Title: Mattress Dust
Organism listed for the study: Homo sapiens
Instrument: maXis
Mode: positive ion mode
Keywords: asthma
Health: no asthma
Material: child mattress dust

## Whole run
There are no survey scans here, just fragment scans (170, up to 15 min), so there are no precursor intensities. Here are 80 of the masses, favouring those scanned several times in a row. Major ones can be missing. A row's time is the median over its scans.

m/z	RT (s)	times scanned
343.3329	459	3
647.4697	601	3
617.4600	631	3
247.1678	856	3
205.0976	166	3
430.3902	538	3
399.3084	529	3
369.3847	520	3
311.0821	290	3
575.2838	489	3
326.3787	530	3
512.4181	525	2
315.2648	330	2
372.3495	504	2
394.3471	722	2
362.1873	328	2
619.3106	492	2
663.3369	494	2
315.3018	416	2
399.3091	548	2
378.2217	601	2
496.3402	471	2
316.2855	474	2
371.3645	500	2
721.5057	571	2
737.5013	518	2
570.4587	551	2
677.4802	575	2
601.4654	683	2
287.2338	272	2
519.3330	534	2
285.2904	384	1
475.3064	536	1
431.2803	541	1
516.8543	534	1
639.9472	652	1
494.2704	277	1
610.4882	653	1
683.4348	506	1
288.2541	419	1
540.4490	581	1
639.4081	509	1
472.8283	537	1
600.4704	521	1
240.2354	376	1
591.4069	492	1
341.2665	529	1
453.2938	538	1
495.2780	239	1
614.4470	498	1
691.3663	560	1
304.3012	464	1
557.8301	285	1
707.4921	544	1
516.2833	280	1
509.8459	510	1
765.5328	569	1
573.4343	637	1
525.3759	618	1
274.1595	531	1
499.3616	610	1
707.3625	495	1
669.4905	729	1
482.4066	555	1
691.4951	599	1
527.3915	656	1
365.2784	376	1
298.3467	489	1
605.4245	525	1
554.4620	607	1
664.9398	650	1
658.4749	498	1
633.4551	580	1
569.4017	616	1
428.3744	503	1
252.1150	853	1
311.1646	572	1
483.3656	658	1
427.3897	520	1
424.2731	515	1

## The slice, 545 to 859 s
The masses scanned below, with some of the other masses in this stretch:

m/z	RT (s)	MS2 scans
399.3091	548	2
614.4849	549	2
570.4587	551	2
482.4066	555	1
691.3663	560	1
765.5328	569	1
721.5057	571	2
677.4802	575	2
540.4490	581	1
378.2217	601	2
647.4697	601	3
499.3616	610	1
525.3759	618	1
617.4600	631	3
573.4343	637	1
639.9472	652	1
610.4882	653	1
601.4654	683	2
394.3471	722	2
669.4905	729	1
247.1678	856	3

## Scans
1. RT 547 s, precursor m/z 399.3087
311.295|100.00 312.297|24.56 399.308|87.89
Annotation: [M+Na]+ of C21H44O5; a weak lead is 2-[2-[2-(2-tridecan-7-yloxyethoxy)ethoxy]ethoxy]ethanol, CCCCCCC(CCCCCC)OCCOCCOCCOCCO or something close to it. This ion alone may not settle the call. Confidence 0.51.
Annotated peaks:
- 399.308 C21H44NaO5+ (precursor)
- 311.295 C20H39O2+

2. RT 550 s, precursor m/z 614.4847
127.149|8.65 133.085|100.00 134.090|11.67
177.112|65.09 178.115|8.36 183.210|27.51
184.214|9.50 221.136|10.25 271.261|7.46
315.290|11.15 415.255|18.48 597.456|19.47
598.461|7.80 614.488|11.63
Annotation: [M+NH4]+ of C31H64O10; a weak lead is CCCCCCCCCCCCCOCCOCCOCCOCCOCCOCCOCCOCCOCCO or something close to it. Confidence 0.50.
Annotated peaks:
- 614.488 C31H68NO10+ (precursor)
- 597.456 C31H65O10+ (NH3 lost)
- 415.255 C18H39O10+
- 315.290 C19H39O3+
- 271.261 C17H35O2+
- 221.136 C10H21O5+
- 183.210 C13H27+
- 177.112 C8H17O4+
- 133.085 C6H13O3+
- 127.149 C9H19+
Candidates for C31H64O10 [M+NH4]+, with the chance of each:
- CCCCCCCCCCCCCOCCOCCOCCOCCOCCOCCOCCOCCOCCO 37%
- CC(C)CCCCCCCCCCOCCOCCOCCOCCOCCOCCOCCOCCOCCO 6%
- CCCCCCCCCCC(C)COCCOCCOCCOCCOCCOCCOCCOCCOCCO 4%
- something else 53%

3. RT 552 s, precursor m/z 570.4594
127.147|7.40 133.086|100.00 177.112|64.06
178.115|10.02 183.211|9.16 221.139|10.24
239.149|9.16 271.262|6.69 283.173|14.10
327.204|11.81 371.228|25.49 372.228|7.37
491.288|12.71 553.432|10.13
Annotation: C29H64NO9+; most likely C29H60O9 as [M+NH4]+. No structure assigned. Confidence 0.89. Class: Organooxygen compounds.
Annotated peaks:
- 553.432 C29H61O9+ (NH3 lost)
- 371.228 C16H35O9+
- 327.204 C14H31O8+
- 283.173 C12H27O7+
- 271.262 C17H35O2+
- 239.149 C10H23O6+
- 221.139 C10H21O5+
- 183.211 C13H27+
- 177.112 C8H17O4+
- 133.086 C6H13O3+
- 127.147 C9H19+
Candidates for C29H60O9 [M+NH4]+, with the chance of each:
- CCCCCCCCCCCC(C)OCCOCCOCCOCCOCCOCCOCCOCCO 27%
- CCCCCCCCCCCCCOCCOCCOCCOCCOCCOCCOCCOCCO 18%
- something else 55%

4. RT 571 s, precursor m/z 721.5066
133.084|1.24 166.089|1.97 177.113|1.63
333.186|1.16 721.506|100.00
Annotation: Tentative composition C36H74NaO12+. This ion alone may not settle the call.

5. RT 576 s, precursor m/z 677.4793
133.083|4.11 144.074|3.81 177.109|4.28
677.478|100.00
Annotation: Tentative composition C34H70NaO11+. This ion alone may not settle the call.

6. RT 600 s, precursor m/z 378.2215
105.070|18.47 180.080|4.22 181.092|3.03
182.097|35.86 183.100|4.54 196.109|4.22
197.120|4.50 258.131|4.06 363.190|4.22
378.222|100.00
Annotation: [M+H]+ of C28H27N; best candidate, uncertain: 4-(1-phenylethyl)-N-[4-(1-phenylethyl)phenyl]aniline, CC(c1ccccc1)c1ccc(Nc2ccc(C(C)c3ccccc3)cc2)cc1. Confidence 0.67.
Annotated peaks:
- 378.222 C28H28N+ (precursor)
- 258.131 C19H16N+
- 182.097 C13H12N+
- 180.080 C13H10N+
- 105.070 C8H9+
Candidates for C28H27N [M+H]+, with the chance of each:
- 4-(1-phenylethyl)-N-[4-(1-phenylethyl)phenyl]aniline, CC(c1ccccc1)c1ccc(Nc2ccc(C(C)c3ccccc3)cc2)cc1 67%
- something else 33%

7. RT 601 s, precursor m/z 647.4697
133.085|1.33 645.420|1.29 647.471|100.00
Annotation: C33H68NaO10+; most likely C33H68O10 as [M+Na]+. No structure assigned. A better scan would help confirm this. Confidence 0.72.
Annotated peaks:
- 647.471 C33H68NaO10+ (precursor)
- 133.085 C6H13O3+
Candidates for C33H68O10 [M+Na]+, with the chance of each:
- CCCCCCCCCCCCCCCOCCOCCOCCOCCOCCOCCOCCOCCOCCO 17%
- CCCCCCCCCCCCOCC(C)OCC(C)OCC(C)OCCOCCOCCOCCOCCOCCO 7%
- CCCCCCCCCCCCCOCCOCCOCCOCCOCCOCCOCCOCCOCCOCC 6%
- something else 70%

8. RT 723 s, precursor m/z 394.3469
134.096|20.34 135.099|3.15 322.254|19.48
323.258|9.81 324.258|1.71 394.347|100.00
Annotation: Likely DODPA, CC(C)(C)CC(C)(C)c1ccc(Nc2ccc(C(C)(C)CC(C)(C)C)cc2)cc1 (C28H43N, [M+H]+). Confidence 0.71. Class: Benzene and substituted derivatives.
Annotated peaks:
- 394.347 C28H44N+ (precursor)
- 322.254 C23H32N+ (C5H12 lost)
- 134.096 C9H12N+
Candidates for C28H43N [M+H]+, with the chance of each:
- DODPA, CC(C)(C)CC(C)(C)c1ccc(Nc2ccc(C(C)(C)CC(C)(C)C)cc2)cc1 71%
- CCCCCC(C)(C)c1ccc(Nc2ccc(C(C)(C)CCCCC)cc2)cc1 12%
- CCC(C)(C)C(C)(C)c1ccc(Nc2ccc(C(C)(C)C(C)(C)CC)cc2)cc1 4%
- something else 13%

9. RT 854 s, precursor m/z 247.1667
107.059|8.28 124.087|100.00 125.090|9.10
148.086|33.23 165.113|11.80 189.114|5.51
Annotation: Tentative composition C12H19N6+. Confidence 0.74.
Annotated peaks:
- 189.114 C10H13N4+ (C2H6N2 lost)
- 165.113 C8H13N4+ (C4H6N2 lost)
- 148.086 C8H10N3+ (C4H9N3 lost)
- 124.087 C6H10N3+
- 107.059 C6H7N2+

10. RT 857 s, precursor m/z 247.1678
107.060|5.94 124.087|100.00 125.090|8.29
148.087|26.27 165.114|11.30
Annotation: Tentative composition C12H19N6+. Confidence 0.74.
Annotated peaks:
- 165.114 C8H13N4+ (C4H6N2 lost)
- 148.087 C8H10N3+ (C4H9N3 lost)
- 124.087 C6H10N3+
- 107.060 C6H7N2+

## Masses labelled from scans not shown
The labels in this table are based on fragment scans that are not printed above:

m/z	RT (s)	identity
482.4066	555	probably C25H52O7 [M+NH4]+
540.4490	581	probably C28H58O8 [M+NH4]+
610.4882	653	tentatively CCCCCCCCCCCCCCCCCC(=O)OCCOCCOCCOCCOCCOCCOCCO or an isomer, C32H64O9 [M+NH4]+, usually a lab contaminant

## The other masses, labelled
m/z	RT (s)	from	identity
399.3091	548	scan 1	tentatively 2-[2-[2-(2-tridecan-7-yloxyethoxy)ethoxy]ethoxy]ethanol or an isomer, C21H44O5 [M+Na]+, usually a lab contaminant
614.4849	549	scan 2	tentatively CCCCCCCCCCCCCOCCOCCOCCOCCOCCOCCOCCOCCOCCO or an isomer, C31H64O10 [M+NH4]+, usually a lab contaminant
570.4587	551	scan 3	probably C29H60O9 [M+NH4]+
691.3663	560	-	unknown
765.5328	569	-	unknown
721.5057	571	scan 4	tentatively C36H74NaO12+
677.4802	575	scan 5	tentatively C34H70NaO11+
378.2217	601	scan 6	tentatively 4-(1-phenylethyl)-N-[4-(1-phenylethyl)phenyl]aniline, C28H27N [M+H]+, usually a lab contaminant
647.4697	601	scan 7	probably C33H68O10 [M+Na]+
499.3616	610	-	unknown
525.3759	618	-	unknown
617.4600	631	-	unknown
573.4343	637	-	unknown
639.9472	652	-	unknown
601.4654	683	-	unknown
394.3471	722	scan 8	likely DODPA, C28H43N [M+H]+, usually a lab contaminant
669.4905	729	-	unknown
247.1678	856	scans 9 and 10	tentatively C12H19N6+